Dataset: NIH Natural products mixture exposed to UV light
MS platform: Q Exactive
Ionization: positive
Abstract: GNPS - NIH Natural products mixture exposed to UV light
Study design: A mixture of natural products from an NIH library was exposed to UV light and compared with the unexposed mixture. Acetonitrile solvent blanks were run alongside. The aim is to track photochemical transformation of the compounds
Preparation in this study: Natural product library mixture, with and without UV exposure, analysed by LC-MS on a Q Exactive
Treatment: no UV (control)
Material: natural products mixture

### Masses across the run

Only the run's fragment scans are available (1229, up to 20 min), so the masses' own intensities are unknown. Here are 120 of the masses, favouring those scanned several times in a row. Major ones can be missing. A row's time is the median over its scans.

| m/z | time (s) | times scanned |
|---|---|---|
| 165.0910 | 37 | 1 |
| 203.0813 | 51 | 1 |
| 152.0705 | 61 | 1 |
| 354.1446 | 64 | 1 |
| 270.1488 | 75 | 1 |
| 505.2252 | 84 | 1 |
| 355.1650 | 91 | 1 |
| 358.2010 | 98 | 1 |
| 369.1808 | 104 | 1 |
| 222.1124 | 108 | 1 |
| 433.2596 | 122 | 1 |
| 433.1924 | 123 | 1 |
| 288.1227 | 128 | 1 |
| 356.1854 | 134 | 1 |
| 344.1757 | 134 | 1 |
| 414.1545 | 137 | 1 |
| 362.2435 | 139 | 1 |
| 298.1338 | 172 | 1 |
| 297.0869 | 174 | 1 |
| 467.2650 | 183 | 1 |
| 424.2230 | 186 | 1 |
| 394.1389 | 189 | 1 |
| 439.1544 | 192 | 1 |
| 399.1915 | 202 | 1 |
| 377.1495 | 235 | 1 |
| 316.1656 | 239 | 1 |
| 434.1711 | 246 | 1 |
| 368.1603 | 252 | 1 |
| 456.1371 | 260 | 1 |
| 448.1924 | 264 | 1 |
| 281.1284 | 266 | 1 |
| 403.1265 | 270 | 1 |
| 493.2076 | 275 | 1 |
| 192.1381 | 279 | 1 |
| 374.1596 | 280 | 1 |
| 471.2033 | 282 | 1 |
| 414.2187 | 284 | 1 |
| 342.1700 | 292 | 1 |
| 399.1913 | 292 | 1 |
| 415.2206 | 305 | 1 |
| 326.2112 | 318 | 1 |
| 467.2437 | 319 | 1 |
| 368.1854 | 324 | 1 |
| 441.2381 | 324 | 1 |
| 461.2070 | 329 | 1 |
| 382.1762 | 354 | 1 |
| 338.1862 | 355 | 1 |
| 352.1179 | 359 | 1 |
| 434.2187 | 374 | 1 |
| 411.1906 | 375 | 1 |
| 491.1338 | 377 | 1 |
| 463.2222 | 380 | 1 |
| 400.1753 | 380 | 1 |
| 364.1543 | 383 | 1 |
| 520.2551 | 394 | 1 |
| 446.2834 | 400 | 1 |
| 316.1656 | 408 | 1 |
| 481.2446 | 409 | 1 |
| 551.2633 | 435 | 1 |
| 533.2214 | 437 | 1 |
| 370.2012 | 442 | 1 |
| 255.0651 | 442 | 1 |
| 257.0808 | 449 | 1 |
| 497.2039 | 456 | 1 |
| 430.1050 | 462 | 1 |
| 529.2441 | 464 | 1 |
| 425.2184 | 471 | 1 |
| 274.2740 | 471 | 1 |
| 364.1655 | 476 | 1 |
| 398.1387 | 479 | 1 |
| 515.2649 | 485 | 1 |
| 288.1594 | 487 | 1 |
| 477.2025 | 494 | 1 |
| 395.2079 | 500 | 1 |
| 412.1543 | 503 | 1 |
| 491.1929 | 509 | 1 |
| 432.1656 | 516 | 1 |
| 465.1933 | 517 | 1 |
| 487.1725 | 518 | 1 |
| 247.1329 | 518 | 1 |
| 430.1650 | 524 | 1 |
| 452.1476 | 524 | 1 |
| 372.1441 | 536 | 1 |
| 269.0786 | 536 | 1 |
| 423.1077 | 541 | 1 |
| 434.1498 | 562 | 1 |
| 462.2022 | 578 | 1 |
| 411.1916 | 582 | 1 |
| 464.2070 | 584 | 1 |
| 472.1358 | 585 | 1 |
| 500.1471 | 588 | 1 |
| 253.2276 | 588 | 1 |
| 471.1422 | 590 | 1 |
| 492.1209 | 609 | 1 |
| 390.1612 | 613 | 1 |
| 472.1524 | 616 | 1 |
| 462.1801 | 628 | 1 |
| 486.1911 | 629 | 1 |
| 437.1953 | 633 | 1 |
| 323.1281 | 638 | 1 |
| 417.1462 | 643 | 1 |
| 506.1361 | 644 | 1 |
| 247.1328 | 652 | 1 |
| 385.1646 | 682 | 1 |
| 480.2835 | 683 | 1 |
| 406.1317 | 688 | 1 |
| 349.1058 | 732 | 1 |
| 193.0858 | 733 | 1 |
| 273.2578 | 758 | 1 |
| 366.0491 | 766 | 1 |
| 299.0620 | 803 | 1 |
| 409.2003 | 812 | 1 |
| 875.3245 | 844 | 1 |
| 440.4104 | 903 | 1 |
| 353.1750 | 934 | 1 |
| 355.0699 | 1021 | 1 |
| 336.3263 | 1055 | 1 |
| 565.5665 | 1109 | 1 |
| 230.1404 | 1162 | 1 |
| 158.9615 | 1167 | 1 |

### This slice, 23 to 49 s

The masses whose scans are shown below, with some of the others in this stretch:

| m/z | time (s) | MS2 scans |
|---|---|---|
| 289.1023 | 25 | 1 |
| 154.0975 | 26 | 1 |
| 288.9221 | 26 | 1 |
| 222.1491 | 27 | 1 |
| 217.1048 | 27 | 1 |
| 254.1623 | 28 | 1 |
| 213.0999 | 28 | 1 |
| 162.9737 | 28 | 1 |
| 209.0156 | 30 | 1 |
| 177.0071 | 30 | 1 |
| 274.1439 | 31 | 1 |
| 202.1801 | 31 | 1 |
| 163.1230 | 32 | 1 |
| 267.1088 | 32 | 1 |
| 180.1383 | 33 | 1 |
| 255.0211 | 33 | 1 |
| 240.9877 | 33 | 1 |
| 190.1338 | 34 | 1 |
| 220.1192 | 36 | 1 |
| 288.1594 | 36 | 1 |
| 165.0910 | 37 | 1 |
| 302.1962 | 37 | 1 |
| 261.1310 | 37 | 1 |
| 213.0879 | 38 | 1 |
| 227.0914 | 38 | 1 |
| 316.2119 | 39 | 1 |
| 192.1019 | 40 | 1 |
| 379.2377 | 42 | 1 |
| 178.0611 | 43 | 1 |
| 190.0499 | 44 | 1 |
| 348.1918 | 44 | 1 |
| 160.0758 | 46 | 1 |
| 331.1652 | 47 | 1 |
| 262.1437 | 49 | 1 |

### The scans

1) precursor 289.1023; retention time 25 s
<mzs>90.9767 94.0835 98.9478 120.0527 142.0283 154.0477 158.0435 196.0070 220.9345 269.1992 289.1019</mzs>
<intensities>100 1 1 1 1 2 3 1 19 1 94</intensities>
Formula candidates: C13H22O3PS+, score 0.19.

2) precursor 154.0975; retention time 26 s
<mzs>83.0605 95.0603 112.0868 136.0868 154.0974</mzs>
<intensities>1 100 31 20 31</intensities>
Likely N-Acetylhistamine, CC(=O)NCCc1c[nH]cn1 (C7H11N3O, [M+H]+).
Structure candidates for C7H11N3O [M+H]+, most likely first: N-Acetylhistamine, CC(=O)NCCc1c[nH]cn1 (88%) | none of these (12%)
Fragment ions: 95.0603: C5H7N2+ loss of C2H5NO | 112.0868: C5H10N3+ loss of C2H2O | 136.0868: C7H10N3+ loss of H2O | 154.0974: C7H12N3O+ precursor

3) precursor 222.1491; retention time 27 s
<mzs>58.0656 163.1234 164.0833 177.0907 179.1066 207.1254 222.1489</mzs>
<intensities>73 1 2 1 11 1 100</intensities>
Likely 6,7-dimethoxy-2,2-dimethyl-1,2,3,4-tetrahydroisoquinolinium, COc1cc2c(cc1OC)C[N+](C)(C)CC2 (C13H20NO2, [M]+). Class: Tetrahydroisoquinolines.
Structure candidates for C13H20NO2 [M]+, most likely first: 6,7-dimethoxy-2,2-dimethyl-1,2,3,4-tetrahydroisoquinolinium, COc1cc2c(cc1OC)C[N+](C)(C)CC2 (73%) | none of these (27%)
Fragment ions: 58.0656: C3H8N+ dimethyliminium | 179.1066: C11H15O2+ loss of C2H5N | 222.1489: C13H20NO2+ precursor

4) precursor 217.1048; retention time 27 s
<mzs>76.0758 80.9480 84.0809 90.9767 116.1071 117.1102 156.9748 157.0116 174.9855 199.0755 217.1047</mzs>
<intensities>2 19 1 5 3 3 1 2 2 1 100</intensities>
Low-mass fragments fit 76.0758 C3H10NO+.

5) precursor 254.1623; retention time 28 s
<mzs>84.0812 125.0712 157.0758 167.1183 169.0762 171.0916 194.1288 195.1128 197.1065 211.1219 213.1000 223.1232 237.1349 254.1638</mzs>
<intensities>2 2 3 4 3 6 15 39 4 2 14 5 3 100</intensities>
Low-mass fragments fit 167.1183 C9H15N2O+.

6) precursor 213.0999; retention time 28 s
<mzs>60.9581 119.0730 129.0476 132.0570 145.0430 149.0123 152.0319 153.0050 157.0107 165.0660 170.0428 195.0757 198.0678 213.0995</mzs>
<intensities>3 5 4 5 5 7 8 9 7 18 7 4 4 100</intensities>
Ion formula probably C11H14N2NaO+. This ion alone may not settle the call.

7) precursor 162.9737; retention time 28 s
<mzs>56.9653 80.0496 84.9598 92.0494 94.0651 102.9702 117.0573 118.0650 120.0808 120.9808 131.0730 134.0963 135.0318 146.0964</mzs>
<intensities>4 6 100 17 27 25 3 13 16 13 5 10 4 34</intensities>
Reads as calcium adduct ion (CaC3H7O3S+).

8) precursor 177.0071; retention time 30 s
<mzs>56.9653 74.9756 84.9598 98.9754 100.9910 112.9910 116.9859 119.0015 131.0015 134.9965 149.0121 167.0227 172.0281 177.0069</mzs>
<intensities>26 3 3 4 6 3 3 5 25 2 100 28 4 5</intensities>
Reads as calcium adduct ion (CaC4H9O5+).

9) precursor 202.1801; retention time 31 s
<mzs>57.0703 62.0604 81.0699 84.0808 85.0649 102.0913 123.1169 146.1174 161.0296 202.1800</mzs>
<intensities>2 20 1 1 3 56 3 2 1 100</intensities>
Level 2: 4-Hydroxy-1-(2-hydroxyethyl)-2,2,6,6-tetramethylpiperidine | C11H23NO2 | [M+H]+ | CC1(C)CC(O)CC(C)(C)N1CCO.
Fragment ions: 62.0604: C2H8NO+ loss of C9H16O | 81.0699: C6H9+ | 84.0808: C5H10N+ tetrahydropyridinium (piperidine type) | 85.0649: C5H9O+ loss of C6H15NO | 102.0913: C5H12NO+ loss of C6H12O | 123.1169: C9H15+ | 146.1174: C7H16NO2+ loss of C4H8 | 202.1800: C11H24NO2+ precursor

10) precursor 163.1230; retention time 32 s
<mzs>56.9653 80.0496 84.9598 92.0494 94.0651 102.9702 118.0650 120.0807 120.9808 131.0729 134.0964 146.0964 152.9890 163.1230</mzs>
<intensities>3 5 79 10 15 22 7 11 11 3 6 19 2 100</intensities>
Composition C10H15N2+; not identified further. May be an in-source fragment.

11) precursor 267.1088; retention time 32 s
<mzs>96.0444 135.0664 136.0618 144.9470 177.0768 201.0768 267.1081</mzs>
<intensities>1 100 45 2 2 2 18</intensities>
Ion C11H15N4O4+, likely [M+H]+ of C11H14N4O4; structure open.
Structure candidates for C11H14N4O4 [M+H]+, most likely first: 3-deazaadenosine, N=c1[nH]ccc2c1ncn2C1OC(CO)C(O)C1O (48%) | tubercidin, Nc1ncnc2c1ccn2C1OC(CO)C(O)C1O (8%) | 1-Deazaadenosine, Nc1ccnc2c1ncn2C1OC(CO)C(O)C1O (5%) | none of these (39%)
Fragment ions: 135.0664: C6H7N4+ loss of C5H8O4 | 267.1081: C11H15N4O4+ precursor

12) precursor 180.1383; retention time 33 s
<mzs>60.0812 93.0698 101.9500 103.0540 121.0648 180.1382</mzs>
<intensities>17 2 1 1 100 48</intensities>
Likely Candicine, C[N+](C)(C)CCc1ccc(O)cc1 (C11H18NO, [M]+).
Structure candidates for C11H18NO [M]+, most likely first: Candicine, C[N+](C)(C)CCc1ccc(O)cc1 (88%) | none of these (12%)
Fragment ions: 60.0812: C3H10N+ protonated trimethylamine | 121.0648: C8H9O+ loss of C3H9N | 180.1382: C11H18NO+ precursor

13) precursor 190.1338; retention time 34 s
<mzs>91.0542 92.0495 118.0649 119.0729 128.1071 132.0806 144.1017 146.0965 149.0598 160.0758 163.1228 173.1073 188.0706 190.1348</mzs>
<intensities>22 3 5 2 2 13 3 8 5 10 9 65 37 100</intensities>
Ion C11H16N3+, likely [M+H]+ of C11H15N3; structure open.
Structure candidates for C11H15N3 [M+H]+, most likely first: N=CN1CCCCC1c1cccnc1 (in silico) (17%) | none of these (83%)
Fragment ions: 91.0542: C7H7+ loss of C4H9N3 | 92.0495: C6H6N+ loss of C5H10N2 | 118.0649: C8H8N+ loss of C3H8N2 | 132.0806: C9H10N+ loss of C2H6N2 | 146.0965: C10H12N+ loss of CH4N2 | 163.1228: C10H15N2+ loss of HCN | 173.1073: C11H13N2+ loss of NH3 | 190.1348: C11H16N3+ precursor

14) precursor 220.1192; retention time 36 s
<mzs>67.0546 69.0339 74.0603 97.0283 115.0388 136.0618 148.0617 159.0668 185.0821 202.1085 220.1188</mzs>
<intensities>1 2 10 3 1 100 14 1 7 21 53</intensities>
Composition C10H14N5O+; not identified further. Class: Imidazopyrimidines.
Fragment ions: 74.0603: C3H8NO+ loss of C7H6N4 | 136.0618: C5H6N5+ loss of C5H8O | 148.0617: C6H6N5+ loss of C4H8O | 185.0821: C10H9N4+ loss of H2O + NH3 | 202.1085: C10H12N5+ loss of H2O | 220.1188: C10H14N5O+ precursor

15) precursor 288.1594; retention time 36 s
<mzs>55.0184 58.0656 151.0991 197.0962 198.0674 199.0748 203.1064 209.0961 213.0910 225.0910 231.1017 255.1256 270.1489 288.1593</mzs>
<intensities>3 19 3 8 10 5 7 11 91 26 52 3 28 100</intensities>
[M+H]+, C17H21NO3, COc1ccc2c3c1OC1CC(O)C=CC31CCN(C)C2, galanthamine [level 2].
Fragment ions: 58.0656: C3H8N+ | 197.0962: C14H13O+ loss of C3H9NO2 | 198.0674: C13H10O2+• | 199.0748: C13H11O2+ loss of C4H11NO | 203.1064: C13H15O2+ loss of C4H7NO | 209.0961: C15H13O+ | 213.0910: C14H13O2+ loss of C3H9NO | 225.0910: C15H13O2+ | 231.1017: C14H15O3+ loss of C3H7N | 270.1489: C17H20NO2+ loss of H2O | 288.1593: C17H22NO3+ precursor

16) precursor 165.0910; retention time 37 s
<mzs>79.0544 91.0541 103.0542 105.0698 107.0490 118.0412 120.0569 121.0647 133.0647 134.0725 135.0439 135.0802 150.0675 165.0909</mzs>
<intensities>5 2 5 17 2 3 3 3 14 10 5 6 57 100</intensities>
Composition C10H13O2+; not identified further.
Fragment ions: 79.0544: C6H7+ loss of C4H6O2 | 103.0542: C8H7+ loss of C2H6O2 | 105.0698: C8H9+ loss of C2H4O2 | 121.0647: C8H9O+ loss of C2H4O | 133.0647: C9H9O+ loss of CH4O | 134.0725: C9H10O+• | 135.0439: C8H7O2+ loss of C2H6 | 135.0802: C9H11O+ loss of CH2O | 150.0675: C9H10O2+• | 165.0909: C10H13O2+ precursor

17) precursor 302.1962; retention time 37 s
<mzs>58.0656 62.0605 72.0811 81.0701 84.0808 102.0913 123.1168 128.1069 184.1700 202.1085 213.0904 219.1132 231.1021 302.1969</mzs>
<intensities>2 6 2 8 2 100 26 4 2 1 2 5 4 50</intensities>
Tentatively CC1(C)CC(OC(=O)CCC(=O)O)CC(C)(C)N1CCO (C15H27NO5, [M+H]+).
Structure candidates for C15H27NO5 [M+H]+, most likely first: CC1(C)CC(OC(=O)CCC(=O)O)CC(C)(C)N1CCO (64%) | CC1(C)CC(O)CC(C)(C)N1CCOC(=O)CCC(=O)O (5%) | CCON1C(C)(C)CC(OC(=O)CCC(=O)O)CC1(C)C (4%) | CC(O)N1C(C)(C)CC(OC(=O)CCC(=O)O)CC1(C)C (3%) | none of these (24%)
Fragment ions: 62.0605: C2H8NO+ | 81.0701: C6H9+ | 102.0913: C5H12NO+ | 123.1168: C9H15+ loss of C6H13NO5 | 128.1069: C7H14NO+ loss of C8H14O4 | 302.1969: C15H28NO5+ precursor

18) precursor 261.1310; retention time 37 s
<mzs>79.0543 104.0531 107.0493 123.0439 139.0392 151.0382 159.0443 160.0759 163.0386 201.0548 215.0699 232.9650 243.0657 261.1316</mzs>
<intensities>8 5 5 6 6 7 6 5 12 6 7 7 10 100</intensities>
Low-mass fragments fit 107.0493 C7H7O+, 79.0543 C6H7+.

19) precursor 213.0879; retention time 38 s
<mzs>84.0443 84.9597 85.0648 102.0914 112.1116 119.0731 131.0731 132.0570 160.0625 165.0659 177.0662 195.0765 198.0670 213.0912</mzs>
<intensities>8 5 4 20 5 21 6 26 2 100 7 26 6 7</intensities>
Best structure, with high confidence: NC(CO)C(O)c1ccc([N+](=O)[O-])cc1 (C9H12N2O4, [M+H]+).
Structure candidates for C9H12N2O4 [M+H]+, most likely first: NC(CO)C(O)c1ccc([N+](=O)[O-])cc1 (97%) | none of these (3%)
Fragment ions: 84.0443: C4H6NO+ loss of C5H7NO3 | 119.0731: C8H9N+• | 165.0659: C8H9N2O2+ loss of CH4O2 | 177.0662: C9H9N2O2+ loss of 2 H2O | 195.0765: C9H11N2O3+ loss of H2O

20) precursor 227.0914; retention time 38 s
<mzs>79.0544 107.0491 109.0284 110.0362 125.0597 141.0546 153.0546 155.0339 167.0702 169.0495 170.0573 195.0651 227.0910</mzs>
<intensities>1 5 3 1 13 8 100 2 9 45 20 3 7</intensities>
Tentatively 2,6-dimethoxy-1-acetonylquinol, COC1=CC(=O)C=C(OC)C1(O)CC(C)=O (C11H14O5, [M+H]+).
Structure candidates for C11H14O5 [M+H]+, most likely first: 2,6-dimethoxy-1-acetonylquinol, COC1=CC(=O)C=C(OC)C1(O)CC(C)=O (66%) | (2'-oxodelitpyrone A, CCC(=O)C(O)c1c(OC)cc(=O)oc1C (5%) | COC1=C2C(=O)C(C)COC2(C)OC(O)=C1 (3%) | none of these (26%)
Fragment ions: 107.0491: C7H7O+ loss of C4H8O4 | 125.0597: C7H9O2+ loss of C4H6O3 | 141.0546: C7H9O3+ loss of C4H6O2 | 153.0546: C8H9O3+ loss of C3H6O2 | 167.0702: C9H11O3+ loss of C2H4O2 | 169.0495: C8H9O4+ loss of C3H6O | 170.0573: C8H10O4+• | 227.0910: C11H15O5+ precursor

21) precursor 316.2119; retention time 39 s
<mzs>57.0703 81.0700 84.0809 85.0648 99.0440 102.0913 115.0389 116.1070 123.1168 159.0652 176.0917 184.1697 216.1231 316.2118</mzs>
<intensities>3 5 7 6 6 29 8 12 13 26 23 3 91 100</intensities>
Tentatively COC(=O)CCC(=O)OCCN1C(C)(C)CC(O)CC1(C)C (C16H29NO5, [M+H]+).
Structure candidates for C16H29NO5 [M+H]+, most likely first: COC(=O)CCC(=O)OCCN1C(C)(C)CC(O)CC1(C)C (65%) | C=C(CC(=O)OC)OOCCN1C(C)(C)CC(O)CC1(C)C (6%) | COC(=O)CCC(=O)OCCN1C(C)(C)CCC(O)C1(C)C (3%) | none of these (26%)
Fragment ions: 81.0700: C6H9+ | 84.0809: C5H10N+ | 85.0648: C5H9O+ | 99.0440: C5H7O2+ | 102.0913: C5H12NO+ | 115.0389: C5H7O3+ | 116.1070: C6H14NO+ | 123.1168: C9H15+ loss of C7H15NO5 | 159.0652: C7H11O4+ loss of C9H19NO | 176.0917: C7H14NO4+ loss of C9H16O | 216.1231: C10H18NO4+ loss of C6H12O | 316.2118: C16H30NO5+ precursor

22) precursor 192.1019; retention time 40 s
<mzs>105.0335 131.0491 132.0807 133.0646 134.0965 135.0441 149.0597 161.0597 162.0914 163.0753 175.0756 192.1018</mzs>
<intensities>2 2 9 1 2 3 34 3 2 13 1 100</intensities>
Composition C11H14NO2+; not identified further.
Fragment ions: 105.0335: C7H5O+ loss of C4H9NO | 131.0491: C9H7O+ loss of C2H7NO | 132.0807: C9H10N+ loss of C2H4O2 | 134.0965: C9H12N+ loss of C2H2O2 | 135.0441: C8H7O2+ loss of C3H7N | 149.0597: C9H9O2+ loss of C2H5N | 161.0597: C10H9O2+ loss of CH5N | 162.0914: C10H12NO+ loss of CH2O | 163.0753: C10H11O2+ loss of CH3N | 192.1018: C11H14NO2+ precursor

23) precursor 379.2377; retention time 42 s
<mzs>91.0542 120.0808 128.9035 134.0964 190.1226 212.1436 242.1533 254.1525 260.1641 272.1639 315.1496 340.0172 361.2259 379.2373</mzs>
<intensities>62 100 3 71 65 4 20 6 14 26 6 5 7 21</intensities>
Composition C24H31N2O2+; not identified further.
Fragment ions: 91.0542: C7H7+ | 120.0808: C8H10N+ | 134.0964: C9H12N+ | 190.1226: C12H16NO+ loss of C12H15NO | 242.1533: C16H20NO+ loss of C8H11NO | 260.1641: C16H22NO2+ loss of C8H9N | 272.1639: C17H22NO2+ loss of C7H9N | 379.2373: C24H31N2O2+ precursor

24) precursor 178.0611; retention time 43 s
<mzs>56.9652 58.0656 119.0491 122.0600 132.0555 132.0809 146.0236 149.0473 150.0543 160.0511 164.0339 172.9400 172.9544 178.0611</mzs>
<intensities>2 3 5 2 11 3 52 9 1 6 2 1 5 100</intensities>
Composition C8H8N3O2+; not identified further.

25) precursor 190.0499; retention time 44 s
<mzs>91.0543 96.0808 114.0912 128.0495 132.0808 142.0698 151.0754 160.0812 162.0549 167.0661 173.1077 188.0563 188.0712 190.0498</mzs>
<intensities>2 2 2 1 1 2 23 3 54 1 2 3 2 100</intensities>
Ion C10H8NO3+, likely [M+H]+ of C10H7NO3; structure open.
Structure candidates for C10H7NO3 [M+H]+, most likely first: Kynurenic acid, O=C(O)c1cc(=O)c2ccccc2[nH]1 (14%) | 8-hydroxy-2-quinolinecarboxylic acid, O=C(O)c1ccc2cccc(O)c2n1 (5%) | (4-oxo-1H-quinolin-2-yl) formate, O=COc1cc(=O)c2ccccc2[nH]1 (4%) | none of these (77%)
Fragment ions: 91.0543: C7H7+ loss of C3HNO3 | 162.0549: C9H8NO2+ loss of CO | 190.0498: C10H8NO3+ precursor

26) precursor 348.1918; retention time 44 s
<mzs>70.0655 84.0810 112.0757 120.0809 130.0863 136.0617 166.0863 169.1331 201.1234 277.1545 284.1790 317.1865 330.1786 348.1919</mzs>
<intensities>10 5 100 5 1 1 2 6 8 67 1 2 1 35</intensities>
Likely CC(N)C(=O)N1CCC(C(=O)NC(Cc2ccccc2)C(=O)O)CC1 (C18H25N3O4, [M+H]+).
Structure candidates for C18H25N3O4 [M+H]+, most likely first: CC(N)C(=O)N1CCC(C(=O)NC(Cc2ccccc2)C(=O)O)CC1 (79%) | none of these (21%)
Fragment ions: 70.0655: C4H8N+ | 84.0810: C5H10N+ tetrahydropyridinium (piperidine type) | 112.0757: C6H10NO+ | 120.0809: C8H10N+ phenylalanine immonium | 169.1331: C9H17N2O+ loss of C9H9NO3 | 201.1234: C9H17N2O3+ loss of C9H9NO | 277.1545: C15H21N2O3+ loss of C3H5NO | 348.1919: C18H26N3O4+ precursor

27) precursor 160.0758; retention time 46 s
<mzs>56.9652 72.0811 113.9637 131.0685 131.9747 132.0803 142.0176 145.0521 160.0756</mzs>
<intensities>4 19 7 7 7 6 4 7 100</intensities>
Ion C10H10NO+, likely [M+H]+ of C10H9NO; structure open.

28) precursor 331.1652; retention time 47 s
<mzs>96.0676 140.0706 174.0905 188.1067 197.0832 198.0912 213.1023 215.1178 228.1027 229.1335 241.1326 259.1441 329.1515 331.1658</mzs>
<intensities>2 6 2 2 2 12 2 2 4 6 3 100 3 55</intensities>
Tentatively Quinocarcin, COc1cccc2c1C1COC3C4CC(C(=O)O)C(C(C2)N13)N4C (C18H22N2O4, [M+H]+).
Structure candidates for C18H22N2O4 [M+H]+, most likely first: Quinocarcin, COc1cccc2c1C1COC3C4CC(C(=O)O)C(C(C2)N13)N4C (57%) | none of these (43%)
Fragment ions: 140.0706: C7H10NO2+ loss of C11H13NO2 | 198.0912: C13H12NO+ loss of C5H11NO3 | 228.1027: C14H14NO2+ loss of C4H9NO2 | 229.1335: C14H17N2O+ loss of C4H6O3 | 259.1441: C15H19N2O2+ loss of C3H4O2 | 331.1658: C18H23N2O4+ precursor

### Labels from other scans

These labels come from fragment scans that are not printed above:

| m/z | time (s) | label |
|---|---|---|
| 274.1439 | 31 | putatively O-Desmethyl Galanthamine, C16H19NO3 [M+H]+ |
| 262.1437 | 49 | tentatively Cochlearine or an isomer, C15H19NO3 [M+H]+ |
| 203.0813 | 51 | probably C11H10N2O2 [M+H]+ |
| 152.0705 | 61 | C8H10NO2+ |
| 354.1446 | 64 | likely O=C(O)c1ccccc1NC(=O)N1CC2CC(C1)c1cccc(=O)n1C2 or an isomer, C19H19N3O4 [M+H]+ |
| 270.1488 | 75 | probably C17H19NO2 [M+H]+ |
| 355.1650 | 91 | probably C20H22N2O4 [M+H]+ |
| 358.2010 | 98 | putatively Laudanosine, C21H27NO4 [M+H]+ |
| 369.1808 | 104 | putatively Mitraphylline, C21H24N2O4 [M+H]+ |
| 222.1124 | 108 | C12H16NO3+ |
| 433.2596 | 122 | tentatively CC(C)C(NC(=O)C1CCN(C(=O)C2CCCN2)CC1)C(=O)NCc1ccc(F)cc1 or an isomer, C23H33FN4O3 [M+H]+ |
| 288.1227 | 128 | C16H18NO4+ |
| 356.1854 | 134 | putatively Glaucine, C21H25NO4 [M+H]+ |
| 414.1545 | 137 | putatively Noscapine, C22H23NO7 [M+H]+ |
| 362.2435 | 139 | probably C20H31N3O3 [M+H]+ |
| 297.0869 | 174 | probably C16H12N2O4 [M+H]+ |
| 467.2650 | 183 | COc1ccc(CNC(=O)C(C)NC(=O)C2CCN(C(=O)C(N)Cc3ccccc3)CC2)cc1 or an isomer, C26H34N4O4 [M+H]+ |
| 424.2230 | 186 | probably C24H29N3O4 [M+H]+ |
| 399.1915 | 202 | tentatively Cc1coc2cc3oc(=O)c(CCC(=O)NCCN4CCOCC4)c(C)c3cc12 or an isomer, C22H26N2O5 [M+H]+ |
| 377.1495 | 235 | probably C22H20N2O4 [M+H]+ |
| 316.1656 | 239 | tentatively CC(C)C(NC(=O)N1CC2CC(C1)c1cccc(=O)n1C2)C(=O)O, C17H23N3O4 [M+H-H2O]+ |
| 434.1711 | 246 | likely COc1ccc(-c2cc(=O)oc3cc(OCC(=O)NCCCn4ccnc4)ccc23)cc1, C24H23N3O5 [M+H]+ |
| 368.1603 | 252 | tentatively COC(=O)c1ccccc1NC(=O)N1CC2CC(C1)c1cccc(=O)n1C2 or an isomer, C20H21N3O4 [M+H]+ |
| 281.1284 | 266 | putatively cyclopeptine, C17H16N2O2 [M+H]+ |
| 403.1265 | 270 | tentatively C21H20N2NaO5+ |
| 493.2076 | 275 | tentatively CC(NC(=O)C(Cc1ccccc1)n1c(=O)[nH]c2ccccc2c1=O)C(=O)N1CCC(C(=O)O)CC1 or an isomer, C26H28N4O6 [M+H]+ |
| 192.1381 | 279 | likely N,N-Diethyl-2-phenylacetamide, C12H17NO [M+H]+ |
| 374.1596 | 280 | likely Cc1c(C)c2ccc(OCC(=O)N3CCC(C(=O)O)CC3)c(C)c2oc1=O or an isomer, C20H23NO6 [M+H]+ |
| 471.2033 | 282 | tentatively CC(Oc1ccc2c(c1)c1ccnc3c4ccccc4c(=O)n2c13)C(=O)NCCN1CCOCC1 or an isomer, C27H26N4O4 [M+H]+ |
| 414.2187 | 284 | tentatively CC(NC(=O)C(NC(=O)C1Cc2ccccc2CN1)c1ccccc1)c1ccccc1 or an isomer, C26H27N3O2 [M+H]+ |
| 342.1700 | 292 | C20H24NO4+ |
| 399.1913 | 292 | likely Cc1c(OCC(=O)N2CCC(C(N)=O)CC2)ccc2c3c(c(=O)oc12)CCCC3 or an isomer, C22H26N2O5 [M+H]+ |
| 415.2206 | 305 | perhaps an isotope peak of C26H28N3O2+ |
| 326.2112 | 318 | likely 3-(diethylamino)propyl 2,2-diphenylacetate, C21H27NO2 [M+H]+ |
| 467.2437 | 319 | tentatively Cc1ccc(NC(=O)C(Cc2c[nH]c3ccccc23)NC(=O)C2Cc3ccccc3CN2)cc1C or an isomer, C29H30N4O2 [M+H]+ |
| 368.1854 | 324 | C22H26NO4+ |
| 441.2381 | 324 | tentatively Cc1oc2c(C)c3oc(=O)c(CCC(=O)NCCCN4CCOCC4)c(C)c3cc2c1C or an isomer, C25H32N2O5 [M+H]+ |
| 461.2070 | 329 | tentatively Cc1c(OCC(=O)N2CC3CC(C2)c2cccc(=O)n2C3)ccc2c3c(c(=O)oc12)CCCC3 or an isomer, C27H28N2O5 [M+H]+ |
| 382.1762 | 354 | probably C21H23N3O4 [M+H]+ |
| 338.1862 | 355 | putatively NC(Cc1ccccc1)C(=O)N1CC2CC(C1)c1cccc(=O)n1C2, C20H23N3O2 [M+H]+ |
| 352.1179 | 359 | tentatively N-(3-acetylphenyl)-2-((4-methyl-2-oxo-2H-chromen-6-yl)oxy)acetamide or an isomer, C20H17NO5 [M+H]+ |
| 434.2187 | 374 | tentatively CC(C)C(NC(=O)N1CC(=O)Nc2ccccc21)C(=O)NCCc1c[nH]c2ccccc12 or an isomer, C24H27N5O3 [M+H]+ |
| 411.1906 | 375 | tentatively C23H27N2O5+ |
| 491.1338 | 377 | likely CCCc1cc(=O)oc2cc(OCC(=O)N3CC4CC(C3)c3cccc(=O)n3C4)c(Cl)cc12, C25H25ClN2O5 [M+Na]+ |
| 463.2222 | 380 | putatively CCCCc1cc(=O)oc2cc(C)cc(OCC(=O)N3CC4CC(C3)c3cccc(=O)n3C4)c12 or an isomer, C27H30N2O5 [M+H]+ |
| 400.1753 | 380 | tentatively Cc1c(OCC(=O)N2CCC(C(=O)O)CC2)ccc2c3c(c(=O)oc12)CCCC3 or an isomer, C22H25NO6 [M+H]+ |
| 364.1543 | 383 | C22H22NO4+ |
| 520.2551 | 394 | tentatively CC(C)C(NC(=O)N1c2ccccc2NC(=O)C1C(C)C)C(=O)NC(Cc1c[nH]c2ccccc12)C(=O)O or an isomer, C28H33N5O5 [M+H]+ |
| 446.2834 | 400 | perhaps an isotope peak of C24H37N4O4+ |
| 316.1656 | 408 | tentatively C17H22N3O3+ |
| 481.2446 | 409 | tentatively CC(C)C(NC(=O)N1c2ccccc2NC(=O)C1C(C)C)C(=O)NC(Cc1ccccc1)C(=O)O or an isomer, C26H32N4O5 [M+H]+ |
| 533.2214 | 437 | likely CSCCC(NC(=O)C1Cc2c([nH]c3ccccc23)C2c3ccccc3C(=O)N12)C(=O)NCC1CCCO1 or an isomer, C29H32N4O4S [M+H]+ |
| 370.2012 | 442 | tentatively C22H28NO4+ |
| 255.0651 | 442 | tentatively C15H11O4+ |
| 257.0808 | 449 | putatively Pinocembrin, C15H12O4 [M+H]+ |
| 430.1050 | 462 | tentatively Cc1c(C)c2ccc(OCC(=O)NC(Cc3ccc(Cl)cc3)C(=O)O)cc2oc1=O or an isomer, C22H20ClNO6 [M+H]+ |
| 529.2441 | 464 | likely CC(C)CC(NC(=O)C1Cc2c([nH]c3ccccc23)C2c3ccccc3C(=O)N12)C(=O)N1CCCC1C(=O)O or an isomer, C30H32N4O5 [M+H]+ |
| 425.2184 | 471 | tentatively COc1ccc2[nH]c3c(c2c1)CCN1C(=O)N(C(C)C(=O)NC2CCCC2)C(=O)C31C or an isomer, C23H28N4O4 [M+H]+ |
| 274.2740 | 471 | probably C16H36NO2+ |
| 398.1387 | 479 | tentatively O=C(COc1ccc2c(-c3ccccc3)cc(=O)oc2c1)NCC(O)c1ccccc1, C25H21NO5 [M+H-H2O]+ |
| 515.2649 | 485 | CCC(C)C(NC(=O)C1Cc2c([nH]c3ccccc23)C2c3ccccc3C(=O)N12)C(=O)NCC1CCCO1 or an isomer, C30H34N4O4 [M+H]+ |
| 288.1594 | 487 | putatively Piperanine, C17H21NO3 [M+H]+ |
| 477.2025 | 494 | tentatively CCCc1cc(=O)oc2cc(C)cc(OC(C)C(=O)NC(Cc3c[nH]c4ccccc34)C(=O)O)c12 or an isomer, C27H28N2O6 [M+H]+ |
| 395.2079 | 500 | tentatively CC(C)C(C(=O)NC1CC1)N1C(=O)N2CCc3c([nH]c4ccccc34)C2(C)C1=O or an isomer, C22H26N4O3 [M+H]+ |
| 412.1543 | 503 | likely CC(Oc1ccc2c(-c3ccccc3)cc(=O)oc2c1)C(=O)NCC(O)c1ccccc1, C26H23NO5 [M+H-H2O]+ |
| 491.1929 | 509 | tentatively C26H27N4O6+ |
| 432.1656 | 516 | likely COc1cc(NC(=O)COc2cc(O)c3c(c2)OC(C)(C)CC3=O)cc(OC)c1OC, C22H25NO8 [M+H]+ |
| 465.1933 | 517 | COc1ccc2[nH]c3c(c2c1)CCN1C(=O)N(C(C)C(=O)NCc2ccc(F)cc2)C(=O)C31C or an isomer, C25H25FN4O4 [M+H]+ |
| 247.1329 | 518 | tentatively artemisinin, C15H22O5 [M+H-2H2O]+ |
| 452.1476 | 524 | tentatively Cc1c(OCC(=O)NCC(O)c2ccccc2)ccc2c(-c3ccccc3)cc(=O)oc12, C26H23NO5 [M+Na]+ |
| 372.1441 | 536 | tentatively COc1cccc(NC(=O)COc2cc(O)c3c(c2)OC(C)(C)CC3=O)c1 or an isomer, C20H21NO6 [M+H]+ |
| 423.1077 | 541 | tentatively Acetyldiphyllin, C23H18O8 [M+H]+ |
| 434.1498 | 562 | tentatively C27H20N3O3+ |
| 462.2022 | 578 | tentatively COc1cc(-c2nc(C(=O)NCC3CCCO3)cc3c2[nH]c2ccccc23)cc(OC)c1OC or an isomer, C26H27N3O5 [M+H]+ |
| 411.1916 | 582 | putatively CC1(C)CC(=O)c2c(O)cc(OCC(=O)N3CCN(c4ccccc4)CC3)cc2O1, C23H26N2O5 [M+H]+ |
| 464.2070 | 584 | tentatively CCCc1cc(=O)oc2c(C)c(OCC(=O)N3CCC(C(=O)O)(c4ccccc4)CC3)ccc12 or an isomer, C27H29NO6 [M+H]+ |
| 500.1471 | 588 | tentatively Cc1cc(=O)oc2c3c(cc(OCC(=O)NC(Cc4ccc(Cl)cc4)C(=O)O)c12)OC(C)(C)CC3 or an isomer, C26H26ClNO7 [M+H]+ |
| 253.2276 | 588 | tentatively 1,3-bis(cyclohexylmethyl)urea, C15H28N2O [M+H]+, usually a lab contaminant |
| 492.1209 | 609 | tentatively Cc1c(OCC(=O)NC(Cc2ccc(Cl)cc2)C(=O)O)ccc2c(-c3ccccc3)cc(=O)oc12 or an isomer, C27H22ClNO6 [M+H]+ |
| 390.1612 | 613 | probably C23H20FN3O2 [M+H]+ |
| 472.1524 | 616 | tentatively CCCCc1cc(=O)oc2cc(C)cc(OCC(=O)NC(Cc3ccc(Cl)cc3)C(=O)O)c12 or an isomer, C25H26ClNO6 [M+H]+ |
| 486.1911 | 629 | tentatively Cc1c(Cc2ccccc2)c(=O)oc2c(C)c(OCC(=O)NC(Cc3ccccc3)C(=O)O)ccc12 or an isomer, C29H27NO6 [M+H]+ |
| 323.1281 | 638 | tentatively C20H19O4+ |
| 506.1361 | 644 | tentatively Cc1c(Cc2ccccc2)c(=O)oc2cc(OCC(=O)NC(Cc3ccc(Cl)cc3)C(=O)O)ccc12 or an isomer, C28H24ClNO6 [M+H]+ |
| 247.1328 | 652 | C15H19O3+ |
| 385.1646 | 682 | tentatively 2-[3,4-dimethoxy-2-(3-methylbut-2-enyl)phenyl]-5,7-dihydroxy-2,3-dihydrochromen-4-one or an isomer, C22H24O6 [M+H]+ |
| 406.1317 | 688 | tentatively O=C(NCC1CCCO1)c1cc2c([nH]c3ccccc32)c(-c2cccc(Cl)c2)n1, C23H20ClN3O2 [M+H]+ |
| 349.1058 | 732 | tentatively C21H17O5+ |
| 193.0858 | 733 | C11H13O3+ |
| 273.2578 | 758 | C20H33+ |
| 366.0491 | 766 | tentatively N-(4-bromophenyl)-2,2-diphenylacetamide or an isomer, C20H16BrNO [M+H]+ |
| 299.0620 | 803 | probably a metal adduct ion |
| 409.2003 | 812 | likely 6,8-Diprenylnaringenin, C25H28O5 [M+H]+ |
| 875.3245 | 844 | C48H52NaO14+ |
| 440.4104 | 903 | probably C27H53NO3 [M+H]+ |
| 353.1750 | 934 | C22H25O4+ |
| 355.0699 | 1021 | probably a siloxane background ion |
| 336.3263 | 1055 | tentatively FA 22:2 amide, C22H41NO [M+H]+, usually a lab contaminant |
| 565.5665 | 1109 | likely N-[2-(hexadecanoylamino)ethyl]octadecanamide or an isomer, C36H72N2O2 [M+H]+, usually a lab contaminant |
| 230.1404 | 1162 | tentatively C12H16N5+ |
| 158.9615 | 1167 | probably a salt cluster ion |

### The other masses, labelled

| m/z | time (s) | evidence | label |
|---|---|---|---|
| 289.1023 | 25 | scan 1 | no label |
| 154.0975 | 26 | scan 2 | likely N-Acetylhistamine, C7H11N3O [M+H]+ |
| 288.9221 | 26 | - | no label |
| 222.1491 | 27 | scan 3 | likely 6,7-dimethoxy-2,2-dimethyl-1,2,3,4-tetrahydroisoquinolinium, C13H20NO2 [M]+ |
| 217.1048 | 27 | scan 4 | no label |
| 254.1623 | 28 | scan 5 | no label |
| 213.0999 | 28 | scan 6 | tentatively C11H14N2NaO+ |
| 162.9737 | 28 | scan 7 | probably a calcium adduct ion |
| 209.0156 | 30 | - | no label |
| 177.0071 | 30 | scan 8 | probably a calcium adduct ion |
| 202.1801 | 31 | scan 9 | putatively 4-Hydroxy-1-(2-hydroxyethyl)-2,2,6,6-tetramethylpiperidine, C11H23NO2 [M+H]+, usually a lab contaminant |
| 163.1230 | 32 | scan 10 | probably C10H15N2+ |
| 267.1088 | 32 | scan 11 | probably C11H14N4O4 [M+H]+ |
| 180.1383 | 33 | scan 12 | likely Candicine, C11H18NO [M]+ |
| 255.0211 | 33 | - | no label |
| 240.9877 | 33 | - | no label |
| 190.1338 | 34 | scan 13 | probably C11H15N3 [M+H]+ |
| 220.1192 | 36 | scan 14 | C10H14N5O+ |
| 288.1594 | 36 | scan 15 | putatively galanthamine, C17H21NO3 [M+H]+ |
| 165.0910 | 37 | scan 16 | C10H13O2+ |
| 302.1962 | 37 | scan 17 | tentatively CC1(C)CC(OC(=O)CCC(=O)O)CC(C)(C)N1CCO, C15H27NO5 [M+H]+, usually a lab contaminant |
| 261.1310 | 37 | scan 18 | no label |
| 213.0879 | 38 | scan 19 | NC(CO)C(O)c1ccc([N+](=O)[O-])cc1, C9H12N2O4 [M+H]+ |
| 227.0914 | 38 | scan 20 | tentatively 2,6-dimethoxy-1-acetonylquinol, C11H14O5 [M+H]+ |
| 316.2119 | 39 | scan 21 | tentatively COC(=O)CCC(=O)OCCN1C(C)(C)CC(O)CC1(C)C, C16H29NO5 [M+H]+, usually a lab contaminant |
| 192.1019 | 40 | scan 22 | C11H14NO2+ |
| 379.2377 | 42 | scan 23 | C24H31N2O2+ |
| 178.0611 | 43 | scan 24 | probably C8H8N3O2+ |
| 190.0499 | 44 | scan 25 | probably C10H7NO3 [M+H]+ |
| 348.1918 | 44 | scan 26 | likely CC(N)C(=O)N1CCC(C(=O)NC(Cc2ccccc2)C(=O)O)CC1, C18H25N3O4 [M+H]+ |
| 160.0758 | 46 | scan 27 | probably C10H9NO [M+H]+ |
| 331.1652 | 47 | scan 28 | tentatively Quinocarcin, C18H22N2O4 [M+H]+ |
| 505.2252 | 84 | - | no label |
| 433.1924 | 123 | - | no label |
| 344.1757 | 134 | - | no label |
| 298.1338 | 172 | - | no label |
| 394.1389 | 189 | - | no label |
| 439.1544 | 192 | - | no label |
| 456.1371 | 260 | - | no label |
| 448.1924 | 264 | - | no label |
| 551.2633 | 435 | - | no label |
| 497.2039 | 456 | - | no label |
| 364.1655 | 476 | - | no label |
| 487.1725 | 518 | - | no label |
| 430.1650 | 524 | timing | probably [M+H]+ of the molecule that gives 452.1476 (C26H23NO5) |
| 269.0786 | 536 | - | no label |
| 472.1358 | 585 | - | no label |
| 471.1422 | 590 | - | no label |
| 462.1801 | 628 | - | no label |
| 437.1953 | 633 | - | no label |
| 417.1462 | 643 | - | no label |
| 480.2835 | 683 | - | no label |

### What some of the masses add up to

- At 524 s, 2 masses probably come from one molecule, tentatively Cc1c(OCC(=O)NCC(O)c2ccccc2)ccc2c(-c3ccccc3)cc(=O)oc12 (C26H23NO5): 452.1476 [M+Na]+ and 430.1650 [M+H]+.